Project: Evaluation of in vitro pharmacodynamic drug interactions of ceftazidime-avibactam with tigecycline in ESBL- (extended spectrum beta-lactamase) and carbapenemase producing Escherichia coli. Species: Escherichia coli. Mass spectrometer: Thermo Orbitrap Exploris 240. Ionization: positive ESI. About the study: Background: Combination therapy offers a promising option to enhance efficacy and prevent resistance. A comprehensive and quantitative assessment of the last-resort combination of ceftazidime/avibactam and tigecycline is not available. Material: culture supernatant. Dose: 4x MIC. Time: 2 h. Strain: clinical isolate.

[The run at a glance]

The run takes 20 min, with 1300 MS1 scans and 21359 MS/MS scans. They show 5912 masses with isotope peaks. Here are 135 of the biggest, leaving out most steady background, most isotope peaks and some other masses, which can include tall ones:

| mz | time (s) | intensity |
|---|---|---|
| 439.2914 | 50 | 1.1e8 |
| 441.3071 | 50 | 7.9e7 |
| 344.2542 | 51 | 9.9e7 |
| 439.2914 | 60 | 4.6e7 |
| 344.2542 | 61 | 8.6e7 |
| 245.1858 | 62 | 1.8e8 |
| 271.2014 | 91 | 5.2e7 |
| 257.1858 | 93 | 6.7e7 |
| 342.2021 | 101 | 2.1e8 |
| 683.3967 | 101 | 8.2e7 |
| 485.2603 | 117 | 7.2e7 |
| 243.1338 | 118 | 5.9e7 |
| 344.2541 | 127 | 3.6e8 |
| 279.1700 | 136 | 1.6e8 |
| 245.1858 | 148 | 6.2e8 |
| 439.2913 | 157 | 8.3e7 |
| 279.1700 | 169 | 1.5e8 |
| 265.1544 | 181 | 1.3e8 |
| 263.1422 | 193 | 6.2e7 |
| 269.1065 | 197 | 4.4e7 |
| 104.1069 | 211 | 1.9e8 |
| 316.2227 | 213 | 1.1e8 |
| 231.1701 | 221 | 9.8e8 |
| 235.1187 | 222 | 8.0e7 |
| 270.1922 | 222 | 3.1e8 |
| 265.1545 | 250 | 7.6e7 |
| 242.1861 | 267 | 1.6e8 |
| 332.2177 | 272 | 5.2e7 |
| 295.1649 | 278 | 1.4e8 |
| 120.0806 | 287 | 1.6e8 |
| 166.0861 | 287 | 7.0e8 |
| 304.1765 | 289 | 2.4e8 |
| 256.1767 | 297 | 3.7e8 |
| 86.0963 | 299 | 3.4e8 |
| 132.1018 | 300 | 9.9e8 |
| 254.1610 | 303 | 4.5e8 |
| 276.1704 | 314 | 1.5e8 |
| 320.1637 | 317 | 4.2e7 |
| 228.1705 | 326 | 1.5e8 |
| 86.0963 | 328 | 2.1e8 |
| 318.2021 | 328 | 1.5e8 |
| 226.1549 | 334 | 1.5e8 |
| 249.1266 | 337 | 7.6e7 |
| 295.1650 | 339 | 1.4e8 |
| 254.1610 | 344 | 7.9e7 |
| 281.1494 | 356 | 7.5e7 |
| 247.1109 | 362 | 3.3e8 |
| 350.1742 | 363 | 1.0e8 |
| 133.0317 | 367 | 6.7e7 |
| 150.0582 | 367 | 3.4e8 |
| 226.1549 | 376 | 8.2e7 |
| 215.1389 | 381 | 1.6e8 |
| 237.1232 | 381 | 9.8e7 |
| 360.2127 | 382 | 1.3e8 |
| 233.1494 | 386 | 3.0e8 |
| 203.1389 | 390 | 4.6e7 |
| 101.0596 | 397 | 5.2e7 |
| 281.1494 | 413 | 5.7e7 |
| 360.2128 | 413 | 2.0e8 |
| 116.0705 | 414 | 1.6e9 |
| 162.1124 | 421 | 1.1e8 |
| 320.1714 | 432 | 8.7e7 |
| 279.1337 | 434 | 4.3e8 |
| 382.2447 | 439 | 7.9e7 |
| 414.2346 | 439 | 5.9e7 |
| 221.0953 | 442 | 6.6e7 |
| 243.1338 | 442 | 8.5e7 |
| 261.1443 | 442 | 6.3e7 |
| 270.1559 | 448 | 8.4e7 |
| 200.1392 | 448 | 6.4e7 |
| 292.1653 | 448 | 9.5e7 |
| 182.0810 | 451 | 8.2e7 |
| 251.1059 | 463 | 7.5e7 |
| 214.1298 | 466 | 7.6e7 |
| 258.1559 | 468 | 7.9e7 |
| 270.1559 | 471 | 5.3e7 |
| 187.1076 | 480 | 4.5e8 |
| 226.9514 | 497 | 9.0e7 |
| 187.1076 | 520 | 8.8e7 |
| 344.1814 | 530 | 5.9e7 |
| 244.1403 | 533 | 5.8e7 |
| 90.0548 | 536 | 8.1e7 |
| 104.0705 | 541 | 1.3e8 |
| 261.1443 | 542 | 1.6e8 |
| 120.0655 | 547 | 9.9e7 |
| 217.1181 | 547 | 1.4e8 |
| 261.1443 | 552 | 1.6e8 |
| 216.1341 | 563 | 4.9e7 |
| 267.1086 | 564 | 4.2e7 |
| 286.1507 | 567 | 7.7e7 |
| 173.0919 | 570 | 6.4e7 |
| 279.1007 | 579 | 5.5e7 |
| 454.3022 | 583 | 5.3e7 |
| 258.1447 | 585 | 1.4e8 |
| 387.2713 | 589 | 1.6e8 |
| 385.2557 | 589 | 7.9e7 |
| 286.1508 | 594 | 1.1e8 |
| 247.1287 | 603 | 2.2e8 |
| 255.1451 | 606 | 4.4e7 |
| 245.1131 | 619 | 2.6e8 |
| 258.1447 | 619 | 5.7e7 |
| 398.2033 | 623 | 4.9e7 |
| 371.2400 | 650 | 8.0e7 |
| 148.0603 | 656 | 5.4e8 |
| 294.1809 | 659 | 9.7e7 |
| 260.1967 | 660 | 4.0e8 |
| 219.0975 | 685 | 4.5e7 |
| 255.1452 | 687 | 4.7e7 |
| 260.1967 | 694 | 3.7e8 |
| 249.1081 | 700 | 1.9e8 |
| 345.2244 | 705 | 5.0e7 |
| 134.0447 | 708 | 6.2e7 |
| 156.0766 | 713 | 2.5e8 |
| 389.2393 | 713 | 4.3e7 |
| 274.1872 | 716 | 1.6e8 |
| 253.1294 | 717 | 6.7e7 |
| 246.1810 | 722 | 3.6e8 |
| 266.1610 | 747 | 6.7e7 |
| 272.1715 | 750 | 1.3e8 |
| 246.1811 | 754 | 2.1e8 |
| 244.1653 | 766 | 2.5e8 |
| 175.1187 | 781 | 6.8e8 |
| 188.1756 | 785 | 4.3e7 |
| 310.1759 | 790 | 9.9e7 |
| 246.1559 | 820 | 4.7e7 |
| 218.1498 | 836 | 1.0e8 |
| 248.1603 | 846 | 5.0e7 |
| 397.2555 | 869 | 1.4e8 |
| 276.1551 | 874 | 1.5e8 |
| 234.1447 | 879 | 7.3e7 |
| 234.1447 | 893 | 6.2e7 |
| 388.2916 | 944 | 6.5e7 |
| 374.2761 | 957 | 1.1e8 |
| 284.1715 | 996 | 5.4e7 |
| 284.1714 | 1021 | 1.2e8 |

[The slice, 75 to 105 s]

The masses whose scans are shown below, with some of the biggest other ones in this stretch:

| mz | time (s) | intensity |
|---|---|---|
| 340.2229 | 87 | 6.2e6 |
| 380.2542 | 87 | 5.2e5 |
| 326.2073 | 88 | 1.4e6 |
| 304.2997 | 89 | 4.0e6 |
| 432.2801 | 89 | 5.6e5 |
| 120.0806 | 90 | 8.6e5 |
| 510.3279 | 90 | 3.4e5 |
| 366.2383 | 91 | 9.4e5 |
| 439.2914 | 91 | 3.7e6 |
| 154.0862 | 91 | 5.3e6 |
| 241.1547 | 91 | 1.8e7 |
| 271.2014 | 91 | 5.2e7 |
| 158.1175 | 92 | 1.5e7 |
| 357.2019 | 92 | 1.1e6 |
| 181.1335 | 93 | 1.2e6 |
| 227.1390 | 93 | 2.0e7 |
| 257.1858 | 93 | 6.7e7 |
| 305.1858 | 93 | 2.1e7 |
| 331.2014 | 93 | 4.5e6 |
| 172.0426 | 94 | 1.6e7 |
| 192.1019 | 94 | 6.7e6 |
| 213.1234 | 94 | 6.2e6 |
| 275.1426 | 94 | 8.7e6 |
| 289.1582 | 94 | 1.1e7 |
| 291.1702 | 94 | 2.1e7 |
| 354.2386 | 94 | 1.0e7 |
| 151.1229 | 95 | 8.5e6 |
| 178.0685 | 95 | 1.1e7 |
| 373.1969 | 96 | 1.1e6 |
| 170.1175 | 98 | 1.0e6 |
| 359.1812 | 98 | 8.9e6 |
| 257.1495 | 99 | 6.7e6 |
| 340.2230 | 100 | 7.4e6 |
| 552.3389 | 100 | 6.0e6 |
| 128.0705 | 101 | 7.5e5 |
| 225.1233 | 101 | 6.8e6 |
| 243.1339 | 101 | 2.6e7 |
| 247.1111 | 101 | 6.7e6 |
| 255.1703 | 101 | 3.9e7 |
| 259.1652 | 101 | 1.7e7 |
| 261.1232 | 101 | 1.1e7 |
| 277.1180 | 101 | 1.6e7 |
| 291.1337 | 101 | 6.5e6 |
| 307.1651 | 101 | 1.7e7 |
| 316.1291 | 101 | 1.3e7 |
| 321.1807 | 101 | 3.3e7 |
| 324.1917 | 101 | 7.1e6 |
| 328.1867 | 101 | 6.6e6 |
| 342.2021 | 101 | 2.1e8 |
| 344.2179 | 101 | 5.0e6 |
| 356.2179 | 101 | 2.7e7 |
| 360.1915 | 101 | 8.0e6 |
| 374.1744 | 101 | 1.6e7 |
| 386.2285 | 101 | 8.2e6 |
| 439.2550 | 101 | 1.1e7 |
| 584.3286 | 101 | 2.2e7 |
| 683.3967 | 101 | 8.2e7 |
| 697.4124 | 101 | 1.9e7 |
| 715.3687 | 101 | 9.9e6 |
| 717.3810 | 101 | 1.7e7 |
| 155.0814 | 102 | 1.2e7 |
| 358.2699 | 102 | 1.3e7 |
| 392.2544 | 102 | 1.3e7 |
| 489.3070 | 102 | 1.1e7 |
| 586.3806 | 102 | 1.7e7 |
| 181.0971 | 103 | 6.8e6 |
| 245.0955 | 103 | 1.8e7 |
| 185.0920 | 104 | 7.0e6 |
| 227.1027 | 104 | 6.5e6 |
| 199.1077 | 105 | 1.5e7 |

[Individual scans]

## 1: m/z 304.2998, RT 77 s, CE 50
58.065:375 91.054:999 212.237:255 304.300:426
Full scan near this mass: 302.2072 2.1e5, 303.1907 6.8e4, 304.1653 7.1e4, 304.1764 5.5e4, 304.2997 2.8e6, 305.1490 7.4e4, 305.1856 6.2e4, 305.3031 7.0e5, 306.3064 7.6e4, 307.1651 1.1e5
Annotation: [M]+ of C21H38N: Benzododecinium, CCCCCCCCCCCC[N+](C)(C)Cc1ccccc1, or an isomer much like it.
Peak assignments: 304.300 = precursor | 212.237 = C14H30N+ (C7H8 lost) | 91.054 = C7H7+ | 58.065 = C3H8N+

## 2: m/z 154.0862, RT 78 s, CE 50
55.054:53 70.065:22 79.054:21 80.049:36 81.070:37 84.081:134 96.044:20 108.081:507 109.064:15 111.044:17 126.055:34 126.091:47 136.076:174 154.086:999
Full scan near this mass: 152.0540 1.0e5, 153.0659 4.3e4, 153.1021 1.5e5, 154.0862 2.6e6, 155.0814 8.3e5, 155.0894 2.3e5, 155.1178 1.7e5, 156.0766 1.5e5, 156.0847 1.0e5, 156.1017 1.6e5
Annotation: Ion formula C8H12NO2+; adduct and structure open.
Structure candidates for C8H11NO2 [M+H]+, most likely first: 3-pyrrolidin-1-yl-2H-furan-5-one, O=C1C=C(N2CCCC2)CO1 0.13 | none of these 0.87
Peak assignments: 154.086 = precursor | 136.076 = C8H10NO+ (H2O lost) | 126.091 = C7H12NO+ (CO lost) | 126.055 = C6H8NO2+ (C2H4 lost) | 108.081 = C7H10N+ (CH2O2 lost) | 84.081 = C5H10N+ (C3H2O2 lost) | 81.070 = C6H9+ (C2H3NO2 lost) | 80.049 = C5H6N+ (C3H6O2 lost) | 79.054 = C6H7+ (C2H5NO2 lost) | 70.065 = C4H8N+ (C4H4O2 lost) | 55.054 = C4H7+ (C4H5NO2 lost)

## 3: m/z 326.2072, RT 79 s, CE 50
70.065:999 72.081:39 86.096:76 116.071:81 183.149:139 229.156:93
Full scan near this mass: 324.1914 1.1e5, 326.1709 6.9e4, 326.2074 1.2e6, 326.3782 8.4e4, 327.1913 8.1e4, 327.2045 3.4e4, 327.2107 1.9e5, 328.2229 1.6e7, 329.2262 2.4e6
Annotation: C16H28N3O4+; most likely C16H27N3O4 as [M+H]+. No structure assigned.
Structure candidates for C16H27N3O4 [M+H]+, most likely first: Pro-Ile-Pro, CCC(C)C(NC(=O)C1CCCN1)C(=O)N1CCCC1C(=O)O 0.16 | Ile-Pro-Pro, CCC(C)C(N)C(=O)N1CCCC1C(=O)N1CCCC1C(=O)O 0.08 | Pro-Leu-Pro, CC(C)CC(NC(=O)C1CCCN1)C(=O)N1CCCC1C(=O)O 0.07 | none of these 0.69
Peak assignments: 183.149 = C10H19N2O+ | 116.071 = C5H10NO2+ | 86.096 = C5H12N+ | 70.065 = C4H8N+

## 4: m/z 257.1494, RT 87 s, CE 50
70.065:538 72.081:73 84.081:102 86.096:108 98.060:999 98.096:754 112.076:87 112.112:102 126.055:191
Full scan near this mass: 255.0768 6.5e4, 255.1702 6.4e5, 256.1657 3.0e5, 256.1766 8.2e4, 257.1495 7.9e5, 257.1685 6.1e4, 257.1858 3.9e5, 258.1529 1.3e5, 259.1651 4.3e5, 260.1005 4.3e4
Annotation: Ion formula C12H21N2O4+; adduct and structure open. Class: Carboxylic acids and derivatives.
Structure candidates for C12H20N2O4 [M+H]+, most likely first: CCC(C)C(NC(=O)C1CCCN1C=O)C(=O)O (in silico) 0.06 | CC(C)CC(NC(=O)C1CCCN1C=O)C(=O)O (in silico) 0.04 | none of these 0.90
Peak assignments: 126.055 = C6H8NO2+ | 112.112 = C7H14N+ | 112.076 = C6H10NO+ | 98.096 = C6H12N+ | 98.060 = C5H8NO+ | 86.096 = C5H12N+ | 84.081 = C5H10N+ | 72.081 = C4H10N+ | 70.065 = C4H8N+

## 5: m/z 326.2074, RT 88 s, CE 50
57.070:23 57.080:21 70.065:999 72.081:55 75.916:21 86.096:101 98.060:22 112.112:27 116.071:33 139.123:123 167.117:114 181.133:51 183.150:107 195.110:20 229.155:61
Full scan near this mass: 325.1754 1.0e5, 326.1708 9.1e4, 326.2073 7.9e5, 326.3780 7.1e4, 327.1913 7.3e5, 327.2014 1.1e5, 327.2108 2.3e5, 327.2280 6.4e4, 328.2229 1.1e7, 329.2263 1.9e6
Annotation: C16H28N3O4+; most likely C16H27N3O4 as [M+H]+. No structure assigned.
Structure candidates for C16H27N3O4 [M+H]+, most likely first: Pro-Ile-Pro, CCC(C)C(NC(=O)C1CCCN1)C(=O)N1CCCC1C(=O)O 0.15 | Ile-Pro-Pro, CCC(C)C(N)C(=O)N1CCCC1C(=O)N1CCCC1C(=O)O 0.08 | Pro-Leu-Pro, CC(C)CC(NC(=O)C1CCCN1)C(=O)N1CCCC1C(=O)O 0.07 | none of these 0.70
Peak assignments: 229.155 = C11H21N2O3+ (C5H7NO lost) | 183.150 = C10H19N2O+ | 181.133 = C10H17N2O+ | 167.117 = C9H15N2O+ | 139.123 = C8H15N2+ | 86.096 = C5H12N+ | 72.081 = C4H10N+ | 70.065 = C4H8N+

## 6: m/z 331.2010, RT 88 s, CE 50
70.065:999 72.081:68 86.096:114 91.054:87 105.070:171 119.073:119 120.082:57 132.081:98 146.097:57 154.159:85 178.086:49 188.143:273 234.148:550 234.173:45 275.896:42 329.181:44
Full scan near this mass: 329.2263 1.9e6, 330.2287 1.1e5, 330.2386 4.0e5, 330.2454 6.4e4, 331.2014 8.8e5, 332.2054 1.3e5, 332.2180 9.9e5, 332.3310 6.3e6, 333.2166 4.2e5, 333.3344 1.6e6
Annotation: Ion formula C19H27N2O3+; adduct and structure open.
Peak assignments: 234.148 = C14H20NO2+ (C5H7NO lost) | 188.143 = C13H18N+ | 178.086 = C10H12NO2+ | 154.159 = C10H20N+ | 146.097 = C10H12N+ | 132.081 = C9H10N+ | 120.082 = C8H10N+ | 119.073 = C8H9N+• | 105.070 = C8H9+ | 91.054 = C7H7+ | 86.096 = C5H12N+ | 72.081 = C4H10N+ | 70.065 = C4H8N+

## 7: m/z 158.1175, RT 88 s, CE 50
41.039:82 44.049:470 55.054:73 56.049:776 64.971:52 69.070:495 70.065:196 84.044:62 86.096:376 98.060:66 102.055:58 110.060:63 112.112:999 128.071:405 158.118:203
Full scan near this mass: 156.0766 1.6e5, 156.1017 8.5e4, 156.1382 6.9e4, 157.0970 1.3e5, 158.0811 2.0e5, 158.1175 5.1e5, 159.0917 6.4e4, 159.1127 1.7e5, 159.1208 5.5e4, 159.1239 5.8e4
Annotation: Ion formula C8H16NO2+; adduct and structure open.
Peak assignments: 158.118 = precursor | 128.071 = C6H10NO2+ (C2H6 lost) | 112.112 = C7H14N+ (CH2O2 lost) | 110.060 = C6H8NO+ | 102.055 = C4H8NO2+ (C4H8 lost) | 98.060 = C5H8NO+ (C3H8O lost) | 86.096 = C5H12N+ (C3H4O2 lost) | 84.044 = C4H6NO+ (C4H10O lost) | 70.065 = C4H8N+ (C4H8O2 lost) | 69.070 = C5H9+ (C3H7NO2 lost) | 56.049 = C3H6N+ | 55.054 = C4H7+ | 44.049 = C2H6N+ | 41.039 = C3H5+

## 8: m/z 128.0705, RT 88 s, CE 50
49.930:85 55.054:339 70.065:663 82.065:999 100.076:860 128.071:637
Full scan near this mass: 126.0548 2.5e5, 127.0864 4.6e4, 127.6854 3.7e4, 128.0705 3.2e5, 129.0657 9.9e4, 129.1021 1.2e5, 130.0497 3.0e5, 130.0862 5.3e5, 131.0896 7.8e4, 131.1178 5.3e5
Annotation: Ion formula C6H10NO2+; adduct and structure open. Possibly formed in the source.
Peak assignments: 128.071 = precursor | 100.076 = C5H10NO+ (CO lost) | 82.065 = C5H8N+ (CH2O2 lost) | 70.065 = C4H8N+ (C2H2O2 lost) | 55.054 = C4H7+ (C2H3NO2 lost)

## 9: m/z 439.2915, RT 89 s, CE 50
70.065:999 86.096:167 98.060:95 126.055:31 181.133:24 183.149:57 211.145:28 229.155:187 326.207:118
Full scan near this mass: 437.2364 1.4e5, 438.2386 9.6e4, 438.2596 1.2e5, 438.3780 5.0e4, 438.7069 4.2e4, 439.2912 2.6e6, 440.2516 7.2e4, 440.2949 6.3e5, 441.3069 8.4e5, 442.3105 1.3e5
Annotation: C22H39N4O5+; most likely C22H38N4O5 as [M+H]+. No structure assigned. Class: Polypeptides.
Structure candidates for C22H38N4O5 [M+H]+, most likely first: CC(C)CC(N)C(=O)N1CCCC1C(=O)N1CCCC1C(=O)NC(CC(C)C)C(=O)O 0.04 | CCC(C)C(NC(=O)C1CCCN1C(=O)C1CCCN1C(=O)C(N)CC(C)C)C(=O)O (in silico) 0.04 | CCC(C)C(N)C(=O)N1CCCC1C(=O)N1CCCC1C(=O)NC(C(=O)O)C(C)CC (in silico) 0.03 | CCC(C)C(N)C(=O)N1CCCC1C(=O)N1CCCC1C(=O)NC(CC(C)C)C(=O)O (in silico) 0.03 | none of these 0.86
Peak assignments: 326.207 = C16H28N3O4+ | 229.155 = C11H21N2O3+ | 183.149 = C10H19N2O+ | 98.060 = C5H8NO+ | 86.096 = C5H12N+ | 70.065 = C4H8N+

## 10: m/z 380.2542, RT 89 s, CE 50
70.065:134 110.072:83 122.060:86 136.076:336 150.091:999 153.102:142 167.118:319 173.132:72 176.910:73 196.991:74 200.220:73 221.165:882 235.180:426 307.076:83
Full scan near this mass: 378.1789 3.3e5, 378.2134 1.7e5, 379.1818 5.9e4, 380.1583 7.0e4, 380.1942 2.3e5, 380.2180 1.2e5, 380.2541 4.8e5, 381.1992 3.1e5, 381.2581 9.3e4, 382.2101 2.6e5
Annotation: Tentative composition C20H34N3O4+.
Peak assignments: 235.180 = C14H23N2O+ | 221.165 = C13H21N2O+ | 173.132 = C13H17+ | 167.118 = C9H15N2O+ | 153.102 = C8H13N2O+ | 150.091 = C9H12NO+ | 136.076 = C8H10NO+ | 122.060 = C7H8NO+ | 110.072 = C5H8N3+ | 70.065 = C4H8N+

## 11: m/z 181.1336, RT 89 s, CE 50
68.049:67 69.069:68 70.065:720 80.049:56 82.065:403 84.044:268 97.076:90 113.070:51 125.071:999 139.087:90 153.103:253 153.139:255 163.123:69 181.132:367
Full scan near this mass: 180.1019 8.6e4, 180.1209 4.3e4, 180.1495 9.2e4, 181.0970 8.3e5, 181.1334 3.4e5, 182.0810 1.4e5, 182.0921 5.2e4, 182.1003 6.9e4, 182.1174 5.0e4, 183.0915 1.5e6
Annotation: Ion formula C10H17N2O+; adduct and structure open. Possibly formed in the source.
Peak assignments: 181.132 = precursor | 163.123 = C10H15N2+ (H2O lost) | 153.139 = C9H17N2+ (CO lost) | 153.103 = C8H13N2O+ (C2H4 lost) | 139.087 = C7H11N2O+ (C3H6 lost) | 125.071 = C6H9N2O+ (C4H8 lost) | 113.070 = C5H9N2O+ (C5H8 lost) | 97.076 = C5H9N2+ (C5H8O lost) | 84.044 = C4H6NO+ (C6H11N lost) | 82.065 = C5H8N+ (C5H9NO lost) | 80.049 = C5H6N+ | 70.065 = C4H8N+ | 69.069 = C5H9+ | 68.049 = C4H6N+

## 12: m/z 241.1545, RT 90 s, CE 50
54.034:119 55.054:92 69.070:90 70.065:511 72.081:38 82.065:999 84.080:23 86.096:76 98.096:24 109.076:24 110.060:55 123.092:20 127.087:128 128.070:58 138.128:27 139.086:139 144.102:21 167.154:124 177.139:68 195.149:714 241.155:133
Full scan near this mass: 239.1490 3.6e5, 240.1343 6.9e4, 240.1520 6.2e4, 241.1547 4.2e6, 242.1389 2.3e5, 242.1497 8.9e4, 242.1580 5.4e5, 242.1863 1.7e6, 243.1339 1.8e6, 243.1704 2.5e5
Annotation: C12H21N2O3+; most likely C12H20N2O3 as [M+H]+. No structure assigned. Class: Carboxylic acids and derivatives.
Structure candidates for C12H20N2O3 [M+H]+, most likely first: CCC(C)C(NC(=O)C1=NCCCC1)C(=O)O (in silico) 0.11 | CC(C)CC(NC(=O)C1=NCCCC1)C(=O)O (in silico) 0.03 | none of these 0.86
Peak assignments: 241.155 = precursor | 195.149 = C11H19N2O+ (CH2O2 lost) | 177.139 = C11H17N2+ (CH2O2 + H2O lost) | 167.154 = C10H19N2+ (C2H2O3 lost) | 139.086 = C7H11N2O+ | 128.070 = C6H10NO2+ | 127.087 = C6H11N2O+ | 110.060 = C6H8NO+ | 86.096 = C5H12N+ | 82.065 = C5H8N+ | 70.065 = C4H8N+ | 69.070 = C5H9+ | 55.054 = C4H7+ | 54.034 = C3H4N+

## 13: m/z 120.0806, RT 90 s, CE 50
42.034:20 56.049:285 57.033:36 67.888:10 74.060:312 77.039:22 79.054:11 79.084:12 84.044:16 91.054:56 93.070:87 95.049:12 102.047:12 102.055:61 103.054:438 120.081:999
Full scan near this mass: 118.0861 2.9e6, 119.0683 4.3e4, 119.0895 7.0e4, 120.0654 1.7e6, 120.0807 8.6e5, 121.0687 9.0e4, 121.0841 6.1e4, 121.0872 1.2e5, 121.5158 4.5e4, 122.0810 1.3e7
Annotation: Ion formula C8H10N+; adduct and structure open.
Peak assignments: 120.081 = precursor | 103.054 = C8H7+ (NH3 lost) | 93.070 = C7H9+ (HCN lost) | 91.054 = C7H7+ (CH3N lost) | 77.039 = C6H5+ (C2H5N lost) | 56.049 = C3H6N+ (C5H4 lost) | 42.034 = C2H4N+ (C6H6 lost)

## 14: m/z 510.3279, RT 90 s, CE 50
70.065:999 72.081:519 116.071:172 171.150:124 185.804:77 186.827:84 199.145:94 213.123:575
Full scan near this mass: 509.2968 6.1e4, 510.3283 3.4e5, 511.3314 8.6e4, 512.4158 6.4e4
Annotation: Ion formula C25H44N5O6+; adduct and structure open. Class: Polypeptides.
Peak assignments: 213.123 = C10H17N2O3+ | 199.145 = C10H19N2O2+ | 116.071 = C5H10NO2+ | 72.081 = C4H10N+ | 70.065 = C4H8N+

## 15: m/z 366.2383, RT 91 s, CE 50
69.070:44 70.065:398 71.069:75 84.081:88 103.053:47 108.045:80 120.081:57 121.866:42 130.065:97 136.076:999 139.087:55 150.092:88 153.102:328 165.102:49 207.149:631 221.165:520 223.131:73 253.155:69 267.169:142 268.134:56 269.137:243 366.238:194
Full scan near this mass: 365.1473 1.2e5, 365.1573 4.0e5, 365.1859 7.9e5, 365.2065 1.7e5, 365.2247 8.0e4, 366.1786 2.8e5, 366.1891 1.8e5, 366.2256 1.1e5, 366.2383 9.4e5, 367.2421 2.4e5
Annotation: Ion formula C19H32N3O4+; adduct and structure open. Another ion of the same compound would help confirm this.
Peak assignments: 366.238 = precursor | 269.137 = C12H19N3O4+• | 267.169 = C14H23N2O3+ (C5H9NO lost) | 253.155 = C13H21N2O3+ | 221.165 = C13H21N2O+ | 207.149 = C12H19N2O+ | 165.102 = C9H13N2O+ | 153.102 = C8H13N2O+ | 150.092 = C9H12NO+ | 139.087 = C7H11N2O+ | 136.076 = C8H10NO+ | 130.065 = C9H8N+ | 120.081 = C8H10N+ | 108.045 = C6H6NO+ | 103.053 = C8H7+ | 84.081 = C5H10N+ | 70.065 = C4H8N+ | 69.070 = C5H9+

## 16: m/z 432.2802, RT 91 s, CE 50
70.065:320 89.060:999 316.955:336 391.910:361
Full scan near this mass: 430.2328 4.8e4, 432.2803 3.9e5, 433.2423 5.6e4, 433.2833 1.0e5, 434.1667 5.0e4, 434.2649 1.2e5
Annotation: Ion formula C18H42NO10+; adduct and structure open. A better scan would help confirm this.
Peak assignments: 89.060 = C4H9O2+

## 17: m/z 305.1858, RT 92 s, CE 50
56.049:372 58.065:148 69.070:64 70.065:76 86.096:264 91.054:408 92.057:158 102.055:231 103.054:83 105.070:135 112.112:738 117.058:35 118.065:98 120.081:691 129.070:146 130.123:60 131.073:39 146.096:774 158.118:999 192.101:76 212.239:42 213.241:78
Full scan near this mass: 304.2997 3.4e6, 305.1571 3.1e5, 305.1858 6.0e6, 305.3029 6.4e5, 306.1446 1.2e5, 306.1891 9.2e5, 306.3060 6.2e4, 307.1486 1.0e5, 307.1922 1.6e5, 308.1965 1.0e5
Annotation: Tentative composition C17H25N2O3+. Class: Carboxylic acids and derivatives.
Structure candidates, most likely first: Ethylaminobenzylmethylcarbonyl group, CCCCC(C(=O)O)N1CCNC(Cc2ccccc2)C1=O as [M+H]+ 0.22 | CC(C)CC(NCCNC(Cc1ccccc1)C(=O)O)C(=O)O as [M+H-H2O]+ (in silico) 0.04 | none of these 0.74
Peak assignments: 192.101 = C11H14NO2+ | 158.118 = C8H16NO2+ | 146.096 = C10H12N+ | 130.123 = C7H16NO+ | 129.070 = C10H9+ | 120.081 = C8H10N+ | 118.065 = C8H8N+ | 112.112 = C7H14N+ | 105.070 = C8H9+ | 103.054 = C8H7+ | 102.055 = C4H8NO2+ | 91.054 = C7H7+ | 86.096 = C5H12N+ | 70.065 = C4H8N+ | 69.070 = C5H9+ | 58.065 = C3H8N+ | 56.049 = C3H6N+

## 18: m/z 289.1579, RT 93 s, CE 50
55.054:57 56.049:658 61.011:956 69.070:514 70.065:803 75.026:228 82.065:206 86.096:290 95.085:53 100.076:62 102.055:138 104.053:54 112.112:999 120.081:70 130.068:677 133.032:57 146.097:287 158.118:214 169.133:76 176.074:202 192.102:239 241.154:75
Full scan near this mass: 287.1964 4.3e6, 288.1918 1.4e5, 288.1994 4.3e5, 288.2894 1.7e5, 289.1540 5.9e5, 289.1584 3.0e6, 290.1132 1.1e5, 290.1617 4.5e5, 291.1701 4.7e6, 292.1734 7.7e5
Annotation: C13H25N2O3S+; most likely C13H24N2O3S as [M+H]+. No structure assigned.
Peak assignments: 241.154 = C12H21N2O3+ (CH4S lost) | 192.102 = C11H14NO2+ | 176.074 = C7H14NO2S+ | 169.133 = C9H17N2O+ | 158.118 = C8H16NO2+ | 146.097 = C10H12N+ | 133.032 = C5H9O2S+ | 130.068 = C6H12NS+ | 120.081 = C8H10N+ | 112.112 = C7H14N+ | 104.053 = C4H10NS+ | 102.055 = C4H8NO2+ | 100.076 = C5H10NO+ | 95.085 = C7H11+ | 86.096 = C5H12N+ | 82.065 = C5H8N+ | 75.026 = C3H7S+ | 70.065 = C4H8N+ | 69.070 = C5H9+ | 61.011 = C2H5S+ | 56.049 = C3H6N+ | 55.054 = C4H7+

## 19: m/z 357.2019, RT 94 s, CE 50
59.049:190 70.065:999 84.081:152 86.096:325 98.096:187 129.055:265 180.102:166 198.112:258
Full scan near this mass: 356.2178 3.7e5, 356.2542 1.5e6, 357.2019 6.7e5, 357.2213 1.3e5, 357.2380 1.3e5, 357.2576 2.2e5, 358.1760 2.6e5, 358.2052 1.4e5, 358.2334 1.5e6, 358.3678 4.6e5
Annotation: C17H29N2O6+; most likely C17H28N2O6 as [M+H]+. No structure assigned.
Peak assignments: 198.112 = C10H16NO3+ | 180.102 = C10H14NO2+ | 129.055 = C6H9O3+ | 98.096 = C6H12N+ | 86.096 = C5H12N+ | 84.081 = C5H10N+ | 70.065 = C4H8N+ | 59.049 = C3H7O+

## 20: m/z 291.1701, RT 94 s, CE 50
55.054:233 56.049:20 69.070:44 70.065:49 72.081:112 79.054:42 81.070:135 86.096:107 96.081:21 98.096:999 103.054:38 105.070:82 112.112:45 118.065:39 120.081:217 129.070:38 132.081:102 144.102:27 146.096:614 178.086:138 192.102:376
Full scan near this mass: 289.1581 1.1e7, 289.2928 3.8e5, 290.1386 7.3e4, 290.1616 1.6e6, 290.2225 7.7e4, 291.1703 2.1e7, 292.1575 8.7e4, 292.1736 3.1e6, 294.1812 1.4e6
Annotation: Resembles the [M+H]+ spectrum of Valylphenylalanine (CC(C)C(N)C(=O)NC(Cc1ccccc1)C(=O)O, m/z 265.1547); the precursor differs by +C2H2. That gives C16H22N2O3 ([M+H]+). Treat the relationship as a lead only.
Peak assignments: 192.102 = C11H14NO2+ (C5H9NO lost) | 146.096 = C10H12N+ | 129.070 = C10H9+ | 120.081 = C8H10N+ | 105.070 = C8H9+ | 103.054 = C8H7+ | 98.096 = C6H12N+ | 81.070 = C6H9+ | 79.054 = C6H7+ | 72.081 = C4H10N+ | 55.054 = C4H7+

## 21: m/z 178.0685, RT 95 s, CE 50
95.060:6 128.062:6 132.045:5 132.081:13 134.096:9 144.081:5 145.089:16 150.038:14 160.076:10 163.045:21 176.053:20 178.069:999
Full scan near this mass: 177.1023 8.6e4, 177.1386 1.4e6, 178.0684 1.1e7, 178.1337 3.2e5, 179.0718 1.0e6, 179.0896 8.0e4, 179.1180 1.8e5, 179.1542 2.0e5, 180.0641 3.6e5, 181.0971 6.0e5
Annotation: Ion formula C10H12NS+; adduct and structure open.
Peak assignments: 178.069 = precursor | 163.045 = C9H9NS+• | 150.038 = C8H8NS+ (C2H4 lost) | 145.089 = C10H11N+• | 144.081 = C10H10N+ (H2S lost) | 134.096 = C9H12N+ (CS lost) | 132.081 = C9H10N+ (CH2S lost) | 128.062 = C10H8+•

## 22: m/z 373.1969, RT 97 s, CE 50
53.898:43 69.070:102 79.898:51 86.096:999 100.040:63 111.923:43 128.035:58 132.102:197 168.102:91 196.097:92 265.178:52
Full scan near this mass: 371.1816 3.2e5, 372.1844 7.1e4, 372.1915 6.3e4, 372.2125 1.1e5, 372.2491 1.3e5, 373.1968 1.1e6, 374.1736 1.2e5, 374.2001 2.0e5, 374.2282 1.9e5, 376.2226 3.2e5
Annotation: C17H29N2O7+; most likely C17H28N2O7 as [M+H]+. No structure assigned. Class: Carboxylic acids and derivatives.
Structure candidates for C17H28N2O7 [M+H]+, most likely first: CCC(C)C(NC(=O)C(NC(=O)C(=O)CCC(=O)O)C(C)CC)C(=O)O (in silico) 0.10 | none of these 0.90
Peak assignments: 196.097 = C10H14NO3+ | 168.102 = C9H14NO2+ | 132.102 = C6H14NO2+ | 128.035 = C5H6NO3+ | 100.040 = C4H6NO2+ | 86.096 = C5H12N+ | 69.070 = C5H9+

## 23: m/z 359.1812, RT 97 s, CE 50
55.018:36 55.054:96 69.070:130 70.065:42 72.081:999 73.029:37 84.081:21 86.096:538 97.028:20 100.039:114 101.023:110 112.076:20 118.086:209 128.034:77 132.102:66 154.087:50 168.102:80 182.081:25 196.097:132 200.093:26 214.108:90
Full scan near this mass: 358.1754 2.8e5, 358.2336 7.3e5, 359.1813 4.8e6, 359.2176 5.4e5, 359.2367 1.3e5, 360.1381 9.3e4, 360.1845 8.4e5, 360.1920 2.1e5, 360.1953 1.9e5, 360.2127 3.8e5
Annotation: C16H27N2O7+; most likely C16H26N2O7 as [M+H]+. No structure assigned.
Structure candidates for C16H26N2O7 [M+H]+, most likely first: CCC(C)C(NC(=O)C(=O)CCC(=O)O)C(=O)NC(C(=O)O)C(C)C (in silico) 0.22 | none of these 0.78
Peak assignments: 214.108 = C10H16NO4+ | 196.097 = C10H14NO3+ | 168.102 = C9H14NO2+ | 154.087 = C8H12NO2+ | 132.102 = C6H14NO2+ | 128.034 = C5H6NO3+ | 118.086 = C5H12NO2+ | 101.023 = C4H5O3+ | 100.039 = C4H6NO2+ | 86.096 = C5H12N+ | 72.081 = C4H10N+ | 70.065 = C4H8N+ | 69.070 = C5H9+ | 55.054 = C4H7+

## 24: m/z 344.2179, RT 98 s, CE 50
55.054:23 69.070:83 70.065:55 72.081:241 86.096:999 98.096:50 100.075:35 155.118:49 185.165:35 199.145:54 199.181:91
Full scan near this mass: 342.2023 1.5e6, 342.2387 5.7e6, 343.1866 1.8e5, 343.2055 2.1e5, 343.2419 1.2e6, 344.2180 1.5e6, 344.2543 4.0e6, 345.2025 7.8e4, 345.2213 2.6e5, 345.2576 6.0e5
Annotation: C16H30N3O5+; most likely C16H29N3O5 as [M+H]+. No structure assigned.
Peak assignments: 199.181 = C11H23N2O+ | 199.145 = C10H19N2O2+ | 155.118 = C8H15N2O+ | 98.096 = C6H12N+ | 86.096 = C5H12N+ | 72.081 = C4H10N+ | 70.065 = C4H8N+ | 69.070 = C5H9+

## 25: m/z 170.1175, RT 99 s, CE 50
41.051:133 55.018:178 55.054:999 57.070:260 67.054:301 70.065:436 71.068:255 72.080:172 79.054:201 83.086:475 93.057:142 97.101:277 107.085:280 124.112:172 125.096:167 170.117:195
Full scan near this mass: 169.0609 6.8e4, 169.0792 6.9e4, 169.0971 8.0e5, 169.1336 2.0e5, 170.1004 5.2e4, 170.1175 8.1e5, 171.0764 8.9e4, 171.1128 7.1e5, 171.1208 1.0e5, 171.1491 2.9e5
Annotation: Ion formula C9H16NO2+; adduct and structure open. A better scan would help confirm this.
Peak assignments: 170.117 = precursor | 125.096 = C8H13O+ (CH3NO lost) | 124.112 = C8H14N+ (CH2O2 lost) | 107.085 = C8H11+ (CH5NO2 lost) | 97.101 = C7H13+ (C2H3NO2 lost) | 93.057 = C6H7N+• | 83.086 = C6H11+ (C3H5NO2 lost) | 79.054 = C6H7+ (C3H9NO2 lost) | 72.080 = C4H10N+ (C5H6O2 lost) | 70.065 = C4H8N+ | 67.054 = C5H7+ | 57.070 = C4H9+ | 55.054 = C4H7+ | 55.018 = C3H3O+

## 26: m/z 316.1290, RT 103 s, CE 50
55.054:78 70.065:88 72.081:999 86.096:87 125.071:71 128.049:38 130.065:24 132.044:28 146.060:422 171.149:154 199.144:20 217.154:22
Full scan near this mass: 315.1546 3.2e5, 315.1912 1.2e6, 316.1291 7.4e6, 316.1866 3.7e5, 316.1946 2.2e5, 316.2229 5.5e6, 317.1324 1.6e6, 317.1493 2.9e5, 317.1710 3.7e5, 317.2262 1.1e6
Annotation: Tentative composition C16H18N3O4+.
Structure candidates for C16H17N3O4 [M+H]+, most likely first: Asperochramide D, O=C1NC(CC2(O)C(=O)Nc3ccccc32)C(=O)N2CCCC12 0.19 | none of these 0.81
Peak assignments: 146.060 = C9H8NO+ | 125.071 = C6H9N2O+ | 86.096 = C5H12N+ | 72.081 = C4H10N+ | 70.065 = C4H8N+ | 55.054 = C4H7+

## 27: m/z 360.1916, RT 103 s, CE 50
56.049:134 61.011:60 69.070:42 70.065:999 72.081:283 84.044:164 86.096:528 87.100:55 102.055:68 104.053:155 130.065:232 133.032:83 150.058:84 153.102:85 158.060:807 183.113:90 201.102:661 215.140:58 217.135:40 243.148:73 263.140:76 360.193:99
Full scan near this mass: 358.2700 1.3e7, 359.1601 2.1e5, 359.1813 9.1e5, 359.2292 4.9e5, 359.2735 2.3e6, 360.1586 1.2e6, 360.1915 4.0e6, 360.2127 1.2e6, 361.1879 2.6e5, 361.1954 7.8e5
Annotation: C19H26N3O4+; most likely C19H25N3O4 as [M+H]+. No structure assigned.
Peak assignments: 360.193 = precursor | 263.140 = C14H19N2O3+ (C5H7NO lost) | 243.148 = C15H19N2O+ | 215.140 = C10H19N2O3+ | 201.102 = C12H13N2O+ | 183.113 = C9H15N2O2+ | 158.060 = C10H8NO+ | 153.102 = C8H13N2O+ | 130.065 = C9H8N+ | 102.055 = C4H8NO2+ | 86.096 = C5H12N+ | 84.044 = C4H6NO+ | 72.081 = C4H10N+ | 70.065 = C4H8N+ | 69.070 = C5H9+ | 56.049 = C3H6N+

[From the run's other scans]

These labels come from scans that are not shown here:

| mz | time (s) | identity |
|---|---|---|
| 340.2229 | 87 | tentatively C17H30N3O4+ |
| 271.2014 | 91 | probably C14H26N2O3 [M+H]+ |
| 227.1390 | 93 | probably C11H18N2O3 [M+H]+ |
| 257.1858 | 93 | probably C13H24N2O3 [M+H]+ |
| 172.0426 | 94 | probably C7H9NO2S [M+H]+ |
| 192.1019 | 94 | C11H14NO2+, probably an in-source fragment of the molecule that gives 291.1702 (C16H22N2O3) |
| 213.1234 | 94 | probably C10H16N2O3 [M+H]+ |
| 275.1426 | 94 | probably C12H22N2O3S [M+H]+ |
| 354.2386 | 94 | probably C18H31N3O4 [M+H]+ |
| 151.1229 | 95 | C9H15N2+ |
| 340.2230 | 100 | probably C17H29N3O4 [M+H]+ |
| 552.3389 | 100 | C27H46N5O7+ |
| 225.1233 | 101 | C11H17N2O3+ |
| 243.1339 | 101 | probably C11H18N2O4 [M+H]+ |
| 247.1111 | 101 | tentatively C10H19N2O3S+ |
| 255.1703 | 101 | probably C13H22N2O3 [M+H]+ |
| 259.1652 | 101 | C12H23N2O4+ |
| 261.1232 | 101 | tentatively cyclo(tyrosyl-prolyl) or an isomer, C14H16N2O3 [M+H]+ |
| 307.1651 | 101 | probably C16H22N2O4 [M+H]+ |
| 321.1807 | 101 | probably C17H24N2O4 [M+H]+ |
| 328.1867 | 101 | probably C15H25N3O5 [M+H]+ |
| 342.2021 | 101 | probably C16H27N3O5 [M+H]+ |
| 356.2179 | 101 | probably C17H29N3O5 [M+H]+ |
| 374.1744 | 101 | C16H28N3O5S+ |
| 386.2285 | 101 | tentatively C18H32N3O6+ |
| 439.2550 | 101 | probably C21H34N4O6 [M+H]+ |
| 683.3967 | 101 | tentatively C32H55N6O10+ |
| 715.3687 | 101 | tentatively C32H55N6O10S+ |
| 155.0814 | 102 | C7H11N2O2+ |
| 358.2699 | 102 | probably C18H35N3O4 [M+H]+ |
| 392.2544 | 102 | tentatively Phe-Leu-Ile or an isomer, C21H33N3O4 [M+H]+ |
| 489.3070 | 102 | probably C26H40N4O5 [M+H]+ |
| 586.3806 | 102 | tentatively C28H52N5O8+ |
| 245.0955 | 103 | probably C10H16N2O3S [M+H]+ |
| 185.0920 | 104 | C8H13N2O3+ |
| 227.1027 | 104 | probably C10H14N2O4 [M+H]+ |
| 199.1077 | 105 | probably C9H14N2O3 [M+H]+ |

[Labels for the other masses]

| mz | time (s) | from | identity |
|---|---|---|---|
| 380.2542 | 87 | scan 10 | tentatively C20H34N3O4+ |
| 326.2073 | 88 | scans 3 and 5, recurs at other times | probably C16H27N3O4 [M+H]+ (perhaps background, or a peak's tail) |
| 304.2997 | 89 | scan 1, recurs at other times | Benzododecinium or an isomer, C21H38N [M]+, usually a lab contaminant (perhaps background, or a peak's tail) |
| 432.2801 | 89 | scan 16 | probably C18H42NO10+ |
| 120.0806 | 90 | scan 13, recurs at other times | C8H10N+ (perhaps background, or a peak's tail) |
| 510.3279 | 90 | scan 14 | C25H44N5O6+ |
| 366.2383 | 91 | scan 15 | probably C19H32N3O4+ |
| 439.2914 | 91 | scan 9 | probably C22H38N4O5 [M+H]+ |
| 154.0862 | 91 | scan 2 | C8H12NO2+ |
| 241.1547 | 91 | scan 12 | probably C12H20N2O3 [M+H]+ |
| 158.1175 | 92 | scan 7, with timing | C8H16NO2+, probably an in-source fragment of the molecule that gives 305.1858 (tentatively C17H25N2O3+) |
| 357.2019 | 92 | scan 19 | probably C17H28N2O6 [M+H]+ |
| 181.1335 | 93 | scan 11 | C10H17N2O+ |
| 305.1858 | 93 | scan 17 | tentatively C17H25N2O3+ |
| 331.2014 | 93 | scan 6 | C19H27N2O3+ |
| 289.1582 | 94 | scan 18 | probably C13H24N2O3S [M+H]+ |
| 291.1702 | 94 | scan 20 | probably C16H22N2O3 [M+H]+ |
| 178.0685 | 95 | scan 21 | C10H12NS+ |
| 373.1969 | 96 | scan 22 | probably C17H28N2O7 [M+H]+ |
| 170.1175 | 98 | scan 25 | probably C9H16NO2+ |
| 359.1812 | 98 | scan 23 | probably C16H26N2O7 [M+H]+ |
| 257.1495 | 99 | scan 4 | C12H21N2O4+ |
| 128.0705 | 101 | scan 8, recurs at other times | C6H10NO2+ (perhaps background, or a peak's tail) |
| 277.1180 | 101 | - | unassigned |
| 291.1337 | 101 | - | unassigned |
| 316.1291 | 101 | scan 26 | tentatively C16H18N3O4+ |
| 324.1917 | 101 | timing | probably [M+H-H2O]+ of the molecule that gives 342.2021 (C16H27N3O5) |
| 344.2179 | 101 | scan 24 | probably C16H29N3O5 [M+H]+ |
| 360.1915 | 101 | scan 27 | probably C19H25N3O4 [M+H]+ |
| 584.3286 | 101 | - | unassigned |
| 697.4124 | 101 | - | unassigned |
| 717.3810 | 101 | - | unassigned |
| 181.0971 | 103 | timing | probably [M+H-H2O]+ of the molecule that gives 199.1077 (C9H14N2O3) |

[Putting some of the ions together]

- At 94 s, 2 masses probably come from one molecule, C16H22N2O3: 291.1702 [M+H]+ and 192.1019 fragment.
- At 101 s, 2 masses probably come from one molecule, C16H27N3O5: 342.2021 [M+H]+ and 324.1917 [M+H-H2O]+.
- At 105 s, 2 masses probably come from one molecule, C9H14N2O3: 199.1077 [M+H]+ and 181.0971 [M+H-H2O]+.